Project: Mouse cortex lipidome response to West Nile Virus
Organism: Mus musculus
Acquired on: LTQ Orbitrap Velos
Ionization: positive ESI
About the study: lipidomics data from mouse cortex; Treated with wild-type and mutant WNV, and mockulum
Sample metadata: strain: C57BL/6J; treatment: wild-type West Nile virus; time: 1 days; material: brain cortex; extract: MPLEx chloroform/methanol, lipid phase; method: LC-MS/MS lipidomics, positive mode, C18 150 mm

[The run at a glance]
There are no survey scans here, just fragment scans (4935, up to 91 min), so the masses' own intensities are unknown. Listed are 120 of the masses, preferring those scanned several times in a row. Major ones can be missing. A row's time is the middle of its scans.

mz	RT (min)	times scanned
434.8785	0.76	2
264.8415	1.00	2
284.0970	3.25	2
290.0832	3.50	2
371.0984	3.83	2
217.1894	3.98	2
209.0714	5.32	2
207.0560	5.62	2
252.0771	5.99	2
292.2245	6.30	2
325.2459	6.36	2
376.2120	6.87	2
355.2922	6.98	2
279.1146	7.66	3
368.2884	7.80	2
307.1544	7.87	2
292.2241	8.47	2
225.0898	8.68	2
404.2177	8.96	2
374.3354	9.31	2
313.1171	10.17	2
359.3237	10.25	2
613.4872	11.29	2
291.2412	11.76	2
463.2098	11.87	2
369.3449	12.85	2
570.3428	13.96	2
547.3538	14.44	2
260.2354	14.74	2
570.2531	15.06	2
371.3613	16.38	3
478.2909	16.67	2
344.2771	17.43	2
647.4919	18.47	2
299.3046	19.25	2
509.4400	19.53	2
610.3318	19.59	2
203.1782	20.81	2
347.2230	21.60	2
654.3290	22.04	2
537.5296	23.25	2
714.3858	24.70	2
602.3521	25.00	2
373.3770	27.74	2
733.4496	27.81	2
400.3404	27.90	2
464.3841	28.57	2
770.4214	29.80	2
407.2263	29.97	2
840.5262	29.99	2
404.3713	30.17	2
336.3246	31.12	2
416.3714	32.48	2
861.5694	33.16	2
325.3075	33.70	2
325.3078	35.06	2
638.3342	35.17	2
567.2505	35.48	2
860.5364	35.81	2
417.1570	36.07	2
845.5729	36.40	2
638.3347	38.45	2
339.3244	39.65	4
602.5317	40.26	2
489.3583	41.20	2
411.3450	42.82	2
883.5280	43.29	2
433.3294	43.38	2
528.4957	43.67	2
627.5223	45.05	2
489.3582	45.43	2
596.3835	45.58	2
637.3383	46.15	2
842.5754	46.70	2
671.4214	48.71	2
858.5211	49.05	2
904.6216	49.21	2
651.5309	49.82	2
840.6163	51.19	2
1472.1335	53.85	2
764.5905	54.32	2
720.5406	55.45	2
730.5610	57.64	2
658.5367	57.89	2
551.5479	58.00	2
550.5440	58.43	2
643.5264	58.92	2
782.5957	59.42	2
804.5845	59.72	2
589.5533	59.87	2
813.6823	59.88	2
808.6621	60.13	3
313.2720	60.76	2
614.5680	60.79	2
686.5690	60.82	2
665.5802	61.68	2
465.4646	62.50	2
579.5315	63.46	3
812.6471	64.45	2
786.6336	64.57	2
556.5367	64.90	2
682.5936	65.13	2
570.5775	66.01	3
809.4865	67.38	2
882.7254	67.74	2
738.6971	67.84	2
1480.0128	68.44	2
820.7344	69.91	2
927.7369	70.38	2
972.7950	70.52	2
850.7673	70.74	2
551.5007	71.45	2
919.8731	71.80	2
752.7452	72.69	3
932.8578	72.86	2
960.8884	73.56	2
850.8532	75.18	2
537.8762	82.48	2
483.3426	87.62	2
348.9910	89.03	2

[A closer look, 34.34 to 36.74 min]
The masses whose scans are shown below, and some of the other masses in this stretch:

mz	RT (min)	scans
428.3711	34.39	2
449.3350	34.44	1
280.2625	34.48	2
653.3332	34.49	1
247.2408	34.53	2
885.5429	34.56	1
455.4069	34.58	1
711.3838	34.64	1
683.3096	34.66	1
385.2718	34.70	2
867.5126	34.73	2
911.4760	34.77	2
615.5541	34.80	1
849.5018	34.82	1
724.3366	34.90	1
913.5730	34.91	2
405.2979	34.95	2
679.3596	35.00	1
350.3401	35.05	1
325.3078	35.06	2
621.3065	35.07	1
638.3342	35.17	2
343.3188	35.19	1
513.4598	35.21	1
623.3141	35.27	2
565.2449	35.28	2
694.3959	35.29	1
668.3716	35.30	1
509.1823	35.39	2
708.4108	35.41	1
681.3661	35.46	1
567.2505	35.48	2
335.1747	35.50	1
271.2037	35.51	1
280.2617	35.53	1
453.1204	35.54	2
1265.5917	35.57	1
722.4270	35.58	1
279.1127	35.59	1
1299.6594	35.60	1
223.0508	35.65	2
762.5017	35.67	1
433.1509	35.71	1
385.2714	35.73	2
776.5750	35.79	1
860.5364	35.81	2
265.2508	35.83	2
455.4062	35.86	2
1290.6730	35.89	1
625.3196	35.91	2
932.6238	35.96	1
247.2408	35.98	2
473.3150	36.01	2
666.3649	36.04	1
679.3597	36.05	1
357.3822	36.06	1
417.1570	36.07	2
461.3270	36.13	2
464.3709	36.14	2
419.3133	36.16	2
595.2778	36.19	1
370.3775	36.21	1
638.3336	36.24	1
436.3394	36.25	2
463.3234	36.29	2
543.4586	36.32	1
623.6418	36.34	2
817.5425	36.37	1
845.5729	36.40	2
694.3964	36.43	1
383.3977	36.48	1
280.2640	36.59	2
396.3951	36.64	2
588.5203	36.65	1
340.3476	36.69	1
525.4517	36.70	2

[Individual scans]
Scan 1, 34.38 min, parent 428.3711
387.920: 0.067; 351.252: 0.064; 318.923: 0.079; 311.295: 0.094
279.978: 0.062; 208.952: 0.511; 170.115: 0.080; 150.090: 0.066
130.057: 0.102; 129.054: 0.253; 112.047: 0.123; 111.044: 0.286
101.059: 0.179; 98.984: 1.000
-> By mass alone: 129.054 C6H9O3+, 111.044 C6H7O2+.

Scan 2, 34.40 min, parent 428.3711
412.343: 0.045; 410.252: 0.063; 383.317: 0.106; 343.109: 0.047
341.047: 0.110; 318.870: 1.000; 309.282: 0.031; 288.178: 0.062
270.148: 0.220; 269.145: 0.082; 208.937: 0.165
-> Ion formula probably C25H50NO4+. Some main peaks are unassigned, so the spectrum may be mixed.

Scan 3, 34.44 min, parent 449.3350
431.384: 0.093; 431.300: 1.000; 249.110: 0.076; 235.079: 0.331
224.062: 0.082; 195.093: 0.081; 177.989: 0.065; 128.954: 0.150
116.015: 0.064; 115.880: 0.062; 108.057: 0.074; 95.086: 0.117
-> Ion formula probably C26H45N2O4+. This scan alone may not settle the call.

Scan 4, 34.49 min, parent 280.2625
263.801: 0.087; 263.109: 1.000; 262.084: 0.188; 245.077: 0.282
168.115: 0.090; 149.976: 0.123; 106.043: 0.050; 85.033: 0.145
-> The ion is C18H34NO+. This scan alone may not settle the call. Some main peaks are unassigned, so the spectrum may be mixed.

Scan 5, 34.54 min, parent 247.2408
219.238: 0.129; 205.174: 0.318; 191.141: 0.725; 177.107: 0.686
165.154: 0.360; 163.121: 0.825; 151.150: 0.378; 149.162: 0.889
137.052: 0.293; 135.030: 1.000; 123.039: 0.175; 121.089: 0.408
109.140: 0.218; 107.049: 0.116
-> The ion is C18H31+. This scan alone may not settle the call. Some main peaks are unassigned, so the spectrum may be mixed.

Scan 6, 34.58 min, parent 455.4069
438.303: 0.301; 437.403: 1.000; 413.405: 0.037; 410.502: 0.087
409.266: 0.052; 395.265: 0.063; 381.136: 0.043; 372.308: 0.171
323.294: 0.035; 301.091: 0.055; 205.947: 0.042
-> Ion formula probably C28H55O4+.

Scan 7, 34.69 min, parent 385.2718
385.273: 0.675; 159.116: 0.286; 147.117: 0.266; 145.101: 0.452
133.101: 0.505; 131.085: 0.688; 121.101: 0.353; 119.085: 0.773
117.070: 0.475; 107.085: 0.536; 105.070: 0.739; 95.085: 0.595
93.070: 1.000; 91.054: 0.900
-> The ion is C25H37O3+.
Peaks:
  385.273: C25H37O3+ precursor
  159.116: C12H15+
  147.117: C11H15+
  145.101: C11H13+
  133.101: C10H13+
  131.085: C10H11+
  121.101: C9H13+
  119.085: C9H11+
  117.070: C9H9+
  107.085: C8H11+
  105.070: C8H9+
  95.085: C7H11+
  93.070: C7H9+
  91.054: C7H7+

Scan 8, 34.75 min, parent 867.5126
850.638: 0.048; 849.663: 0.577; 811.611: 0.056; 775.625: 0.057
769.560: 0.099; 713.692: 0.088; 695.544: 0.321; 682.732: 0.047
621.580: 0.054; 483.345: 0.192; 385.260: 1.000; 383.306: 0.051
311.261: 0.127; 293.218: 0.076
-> Ion formula probably C50H76O10P+. This ion alone may not settle the call.

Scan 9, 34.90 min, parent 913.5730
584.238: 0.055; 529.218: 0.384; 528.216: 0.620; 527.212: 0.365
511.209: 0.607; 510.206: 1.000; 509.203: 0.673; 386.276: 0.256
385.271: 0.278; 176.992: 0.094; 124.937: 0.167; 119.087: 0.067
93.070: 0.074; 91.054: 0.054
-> By mass alone: 93.070 C7H9+, 91.054 C7H7+.

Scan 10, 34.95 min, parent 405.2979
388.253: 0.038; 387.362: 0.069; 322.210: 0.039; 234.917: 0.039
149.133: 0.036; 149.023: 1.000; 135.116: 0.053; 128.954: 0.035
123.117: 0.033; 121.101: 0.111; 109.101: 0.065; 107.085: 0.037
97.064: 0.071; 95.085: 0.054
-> Ion formula probably C25H41O4+. Likely class: Benzene and substituted derivatives.
Peaks:
  149.023: C8H5O3+
  135.116: C10H15+
  121.101: C9H13+
  109.101: C8H13+
  97.064: C6H9O+
  95.085: C7H11+

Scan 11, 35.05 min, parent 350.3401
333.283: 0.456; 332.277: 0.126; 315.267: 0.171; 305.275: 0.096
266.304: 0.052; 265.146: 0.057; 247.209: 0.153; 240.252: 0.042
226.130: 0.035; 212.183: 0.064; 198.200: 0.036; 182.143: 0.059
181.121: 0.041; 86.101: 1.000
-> Ion formula probably C23H44NO+. Some main peaks are unassigned, so the spectrum may be mixed.

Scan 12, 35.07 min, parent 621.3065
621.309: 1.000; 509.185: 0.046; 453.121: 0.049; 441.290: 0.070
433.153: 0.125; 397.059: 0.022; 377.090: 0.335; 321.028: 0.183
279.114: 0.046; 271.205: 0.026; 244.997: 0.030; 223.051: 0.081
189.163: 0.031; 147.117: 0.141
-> Likely formula C33H50O7P2 ([M+H]+, ion C33H51O7P2+). This scan alone may not settle the call.
Candidates for C33H50O7P2 [M+H]+, with the chance of each:
  CC(C)(C)c1ccc(OP2OCC3(CO2)COP(=O)(Oc2ccc(C(C)(C)C)cc2C(C)(C)C)OC3)c(C(C)(C)C)c1: 26%
  CC(C)(C)c1ccc(OP2(=O)OCC3(CO2)COP(=O)(c2ccc(C(C)(C)C)cc2C(C)(C)C)OC3)c(C(C)(C)C)c1 (in silico): 3%
  none of these: 71%
Peaks:
  621.309: C33H51O7P2+ precursor
  509.185: C25H35O7P2+
  453.121: C21H27O7P2+
  433.153: C19H31O7P2+
  397.059: C17H19O7P2+
  377.090: C15H23O7P2+
  321.028: C11H15O7P2+
  279.114: C15H20O3P+
  271.205: C19H27O+
  244.997: C5H11O7P2+
  223.051: C11H12O3P+
  189.163: C14H21+
  147.117: C11H15+

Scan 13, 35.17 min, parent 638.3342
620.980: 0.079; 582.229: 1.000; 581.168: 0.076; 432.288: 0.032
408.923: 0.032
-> Ion formula probably C33H54NO7P2+. This ion alone may not settle the call. Some main peaks are unassigned, so the spectrum may be mixed.

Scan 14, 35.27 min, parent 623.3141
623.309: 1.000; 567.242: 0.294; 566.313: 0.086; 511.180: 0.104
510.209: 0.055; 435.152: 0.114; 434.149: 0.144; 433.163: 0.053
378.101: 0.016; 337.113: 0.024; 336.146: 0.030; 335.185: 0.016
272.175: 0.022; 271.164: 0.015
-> Ion formula probably C33H51O7P2+. The selected precursor is its M+2 isotope peak.

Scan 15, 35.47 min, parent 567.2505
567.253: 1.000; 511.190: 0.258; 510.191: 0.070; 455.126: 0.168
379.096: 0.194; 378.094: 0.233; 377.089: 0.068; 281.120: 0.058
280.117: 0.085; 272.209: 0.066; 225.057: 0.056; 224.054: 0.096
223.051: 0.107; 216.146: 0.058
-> Neutral losses: C4H8 to 511.190.

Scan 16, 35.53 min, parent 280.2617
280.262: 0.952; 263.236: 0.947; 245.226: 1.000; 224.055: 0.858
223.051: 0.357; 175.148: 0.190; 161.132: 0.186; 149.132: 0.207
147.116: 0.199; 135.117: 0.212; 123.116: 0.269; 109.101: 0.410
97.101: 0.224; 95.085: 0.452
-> Probably FA 18:2 amide, C18H33NO, as [M+H]+.
Peaks:
  280.262: C18H34NO+ precursor
  263.236: C18H31O+ (NH3 lost)
  245.226: C18H29+ (H2O + NH3 lost)
  149.132: C11H17+
  147.116: C11H15+
  135.117: C10H15+
  123.116: C9H15+
  109.101: C8H13+
  97.101: C7H13+
  95.085: C7H11+

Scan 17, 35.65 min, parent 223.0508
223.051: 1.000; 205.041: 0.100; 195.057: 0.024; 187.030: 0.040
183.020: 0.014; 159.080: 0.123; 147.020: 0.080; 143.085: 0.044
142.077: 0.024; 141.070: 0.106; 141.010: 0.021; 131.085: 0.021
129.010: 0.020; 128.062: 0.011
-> Ion formula probably C12H12ClO2+. This spectrum alone may not be enough to confirm it.
Peaks:
  223.051: C12H12ClO2+ precursor
  205.041: C12H10ClO+ (H2O lost)
  195.057: C11H12ClO+ (CO lost)
  187.030: C12H8Cl+ (2 H2O lost)
  183.020: C9H8ClO2+ (C3H4 lost)
  159.080: C11H11O+ (CHClO lost)
  147.020: C6H8ClO2+ (C6H4 lost)
  143.085: C11H11+ (CHClO2 lost)
  142.077: C11H10+•
  141.070: C11H9+ (CH3ClO2 lost)
  141.010: C7H6ClO+ (C5H6O lost)
  131.085: C10H11+ (C2HClO2 lost)
  129.010: C6H6ClO+ (C6H6O lost)

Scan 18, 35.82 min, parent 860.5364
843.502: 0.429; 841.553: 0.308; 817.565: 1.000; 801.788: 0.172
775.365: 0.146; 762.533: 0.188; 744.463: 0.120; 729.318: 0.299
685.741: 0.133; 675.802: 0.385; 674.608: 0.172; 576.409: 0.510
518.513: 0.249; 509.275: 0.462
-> Ion formula probably C48H79NO10P+. This ion alone may not settle the call.

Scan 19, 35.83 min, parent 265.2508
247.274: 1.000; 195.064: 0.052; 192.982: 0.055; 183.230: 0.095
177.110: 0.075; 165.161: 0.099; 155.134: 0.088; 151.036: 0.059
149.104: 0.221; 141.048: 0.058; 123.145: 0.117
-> The ion is C18H33O+. This scan alone may not settle the call. Some main peaks are unassigned, so the spectrum may be mixed.

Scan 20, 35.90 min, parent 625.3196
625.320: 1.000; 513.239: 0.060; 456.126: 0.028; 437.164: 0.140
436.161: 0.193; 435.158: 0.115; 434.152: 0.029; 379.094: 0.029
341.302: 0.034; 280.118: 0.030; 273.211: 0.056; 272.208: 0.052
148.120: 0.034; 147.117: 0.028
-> By mass alone: 147.117 C11H15+.

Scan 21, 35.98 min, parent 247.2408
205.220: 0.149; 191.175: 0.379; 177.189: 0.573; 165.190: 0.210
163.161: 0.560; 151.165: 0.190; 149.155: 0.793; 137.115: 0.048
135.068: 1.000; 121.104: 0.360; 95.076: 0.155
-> The ion is C18H31+. This scan alone may not settle the call. Some main peaks are unassigned, so the spectrum may be mixed.

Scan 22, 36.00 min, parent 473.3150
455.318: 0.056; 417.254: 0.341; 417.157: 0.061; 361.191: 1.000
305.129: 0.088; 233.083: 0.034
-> Ion formula probably C29H46O3P+. Likely class: Benzene and substituted derivatives.
Peaks:
  417.254: C25H38O3P+ (C4H8 lost)
  361.191: C21H30O3P+
  305.129: C17H22O3P+

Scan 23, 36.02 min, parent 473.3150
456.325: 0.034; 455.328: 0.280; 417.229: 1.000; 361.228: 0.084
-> Ion formula probably C29H46O3P+. This scan alone may not settle the call. Some main peaks are unassigned, so the spectrum may be mixed.

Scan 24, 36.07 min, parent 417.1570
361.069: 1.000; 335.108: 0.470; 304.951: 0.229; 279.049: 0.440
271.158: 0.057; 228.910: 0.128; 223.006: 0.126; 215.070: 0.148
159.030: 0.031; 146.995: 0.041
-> Ion formula probably C19H31O6P2+. This scan alone may not settle the call. Some main peaks are unassigned, so the spectrum may be mixed.

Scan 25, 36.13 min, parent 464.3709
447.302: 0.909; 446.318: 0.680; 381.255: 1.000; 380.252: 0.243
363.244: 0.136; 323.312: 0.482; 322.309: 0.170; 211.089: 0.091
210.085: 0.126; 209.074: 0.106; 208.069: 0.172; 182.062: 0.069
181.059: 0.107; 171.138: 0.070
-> The ion is C28H50NO4+. This scan alone may not settle the call. Some main peaks are unassigned, so the spectrum may be mixed.

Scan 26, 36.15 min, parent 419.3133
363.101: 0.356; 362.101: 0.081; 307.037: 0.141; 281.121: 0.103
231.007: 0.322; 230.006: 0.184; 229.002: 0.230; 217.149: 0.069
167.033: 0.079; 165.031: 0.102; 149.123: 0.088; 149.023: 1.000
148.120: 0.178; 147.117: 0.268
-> Likely formula C26H42O4 ([M+H]+, ion C26H43O4+).

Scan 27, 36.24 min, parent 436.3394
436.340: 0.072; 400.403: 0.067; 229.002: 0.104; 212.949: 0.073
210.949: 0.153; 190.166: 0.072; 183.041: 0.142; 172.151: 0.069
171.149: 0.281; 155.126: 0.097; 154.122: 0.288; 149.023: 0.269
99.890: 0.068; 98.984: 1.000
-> Ion formula probably C26H46NO4+. This scan alone may not settle the call. Some main peaks are unassigned, so the spectrum may be mixed.

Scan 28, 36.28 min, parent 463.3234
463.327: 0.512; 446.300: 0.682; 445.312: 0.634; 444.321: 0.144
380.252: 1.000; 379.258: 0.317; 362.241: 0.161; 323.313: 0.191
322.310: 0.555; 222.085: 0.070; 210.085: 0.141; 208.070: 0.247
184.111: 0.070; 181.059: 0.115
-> Neutral losses: NH3 to 446.300. Candidate ion formulas, none certain: C23H44N4NaO4+, score 0.63. Top candidate: [M+Na]+ of C23H44N4O4. If C23H44N4NaO4+: assigned product ions: 446.300 C23H41N3NaO4+, 445.312 C23H42N4NaO3+, 379.258 C21H35N2O4+, 362.241 C18H33N3NaO3+, 322.310 C21H40NO+, 222.085 C8H13N3NaO3+, 210.085 C7H13N3NaO3+, 208.070 C7H11N3NaO3+, 184.111 C13H14N+, 181.059 C6H10N2NaO3+.

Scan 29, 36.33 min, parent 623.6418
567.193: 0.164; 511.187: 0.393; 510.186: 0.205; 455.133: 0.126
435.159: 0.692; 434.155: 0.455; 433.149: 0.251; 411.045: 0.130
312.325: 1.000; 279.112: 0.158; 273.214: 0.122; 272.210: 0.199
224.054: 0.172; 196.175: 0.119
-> Ion formula probably C40H83N2O2+.

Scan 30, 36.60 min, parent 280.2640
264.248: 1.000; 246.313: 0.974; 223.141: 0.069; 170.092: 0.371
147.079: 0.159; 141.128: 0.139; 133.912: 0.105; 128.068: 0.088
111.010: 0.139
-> By mass alone: 141.128 C9H17O+.

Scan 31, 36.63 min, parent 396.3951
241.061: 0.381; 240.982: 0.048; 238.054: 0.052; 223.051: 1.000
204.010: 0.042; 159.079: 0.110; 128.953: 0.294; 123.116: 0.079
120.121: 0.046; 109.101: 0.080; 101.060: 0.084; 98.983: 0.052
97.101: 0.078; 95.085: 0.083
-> By mass alone: 123.116 C9H15+, 109.101 C8H13+, 101.060 C5H9O2+, 97.101 C7H13+, 95.085 C7H11+.

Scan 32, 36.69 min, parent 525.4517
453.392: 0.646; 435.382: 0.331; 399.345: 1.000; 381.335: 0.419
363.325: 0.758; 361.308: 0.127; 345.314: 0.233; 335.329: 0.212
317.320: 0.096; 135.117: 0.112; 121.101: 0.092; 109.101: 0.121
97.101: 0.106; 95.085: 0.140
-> By mass alone: 135.117 C10H15+, 121.101 C9H13+, 109.101 C8H13+, 97.101 C7H13+, 95.085 C7H11+.

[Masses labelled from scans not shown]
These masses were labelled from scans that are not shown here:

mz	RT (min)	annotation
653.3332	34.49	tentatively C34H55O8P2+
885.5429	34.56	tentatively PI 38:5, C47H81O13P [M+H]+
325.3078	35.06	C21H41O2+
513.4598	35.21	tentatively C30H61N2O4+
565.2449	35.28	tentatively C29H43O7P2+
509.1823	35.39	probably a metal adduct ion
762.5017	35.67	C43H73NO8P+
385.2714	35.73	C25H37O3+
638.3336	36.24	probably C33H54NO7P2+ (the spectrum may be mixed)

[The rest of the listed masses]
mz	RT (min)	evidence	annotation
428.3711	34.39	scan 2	tentatively C25H50NO4+ (the spectrum may be mixed)
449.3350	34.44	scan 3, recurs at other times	tentatively C26H45N2O4+ (perhaps background, or a peak's tail)
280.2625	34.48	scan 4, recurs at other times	probably C18H34NO+ (the spectrum may be mixed) (perhaps background, or a peak's tail)
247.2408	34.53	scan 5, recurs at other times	probably C18H31+ (the spectrum may be mixed) (perhaps background, or a peak's tail)
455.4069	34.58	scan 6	tentatively C28H55O4+
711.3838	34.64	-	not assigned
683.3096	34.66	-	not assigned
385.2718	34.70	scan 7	C25H37O3+
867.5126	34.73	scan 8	tentatively C50H76O10P+
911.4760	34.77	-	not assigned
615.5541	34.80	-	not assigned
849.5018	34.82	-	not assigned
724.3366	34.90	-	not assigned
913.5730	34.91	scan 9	not assigned
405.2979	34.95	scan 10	tentatively C25H41O4+
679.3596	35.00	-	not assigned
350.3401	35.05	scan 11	tentatively C23H44NO+ (the spectrum may be mixed)
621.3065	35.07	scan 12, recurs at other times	probably C33H50O7P2 [M+H]+ (perhaps background, or a peak's tail)
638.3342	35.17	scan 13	tentatively C33H54NO7P2+ (the spectrum may be mixed)
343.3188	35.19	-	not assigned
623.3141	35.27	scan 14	perhaps an isotope peak of C33H51O7P2+
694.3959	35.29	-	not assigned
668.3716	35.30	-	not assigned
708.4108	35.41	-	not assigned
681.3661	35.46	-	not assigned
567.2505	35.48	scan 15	not assigned
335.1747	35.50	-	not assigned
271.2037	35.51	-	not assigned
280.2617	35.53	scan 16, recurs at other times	likely FA 18:2 amide, C18H33NO [M+H]+ (perhaps background, or a peak's tail)
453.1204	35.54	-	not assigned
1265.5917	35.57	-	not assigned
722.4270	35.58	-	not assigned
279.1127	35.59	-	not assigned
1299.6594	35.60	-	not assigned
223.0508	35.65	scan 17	tentatively C12H12ClO2+
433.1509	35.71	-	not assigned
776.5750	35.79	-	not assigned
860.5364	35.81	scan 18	tentatively C48H79NO10P+
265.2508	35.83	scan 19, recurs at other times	probably C18H33O+ (the spectrum may be mixed) (perhaps background, or a peak's tail)
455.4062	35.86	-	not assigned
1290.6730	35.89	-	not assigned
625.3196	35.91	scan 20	not assigned
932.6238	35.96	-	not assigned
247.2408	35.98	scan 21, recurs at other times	probably C18H31+ (the spectrum may be mixed) (perhaps background, or a peak's tail)
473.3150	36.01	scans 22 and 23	tentatively C29H46O3P+
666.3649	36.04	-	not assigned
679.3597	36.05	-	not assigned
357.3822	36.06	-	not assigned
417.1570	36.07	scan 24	tentatively C19H31O6P2+ (the spectrum may be mixed)
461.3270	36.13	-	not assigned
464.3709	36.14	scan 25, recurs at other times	probably C28H50NO4+ (the spectrum may be mixed) (perhaps background, or a peak's tail)
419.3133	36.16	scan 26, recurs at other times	probably C26H42O4 [M+H]+ (perhaps background, or a peak's tail)
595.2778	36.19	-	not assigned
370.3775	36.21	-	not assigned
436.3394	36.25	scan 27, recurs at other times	tentatively C26H46NO4+ (the spectrum may be mixed) (perhaps background, or a peak's tail)
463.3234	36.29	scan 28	not assigned
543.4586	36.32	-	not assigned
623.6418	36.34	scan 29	tentatively C40H83N2O2+
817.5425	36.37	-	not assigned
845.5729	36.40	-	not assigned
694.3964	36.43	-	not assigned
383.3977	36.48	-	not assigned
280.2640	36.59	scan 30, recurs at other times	not assigned (perhaps background, or a peak's tail)
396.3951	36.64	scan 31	not assigned
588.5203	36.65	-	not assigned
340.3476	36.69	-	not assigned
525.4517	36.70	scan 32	not assigned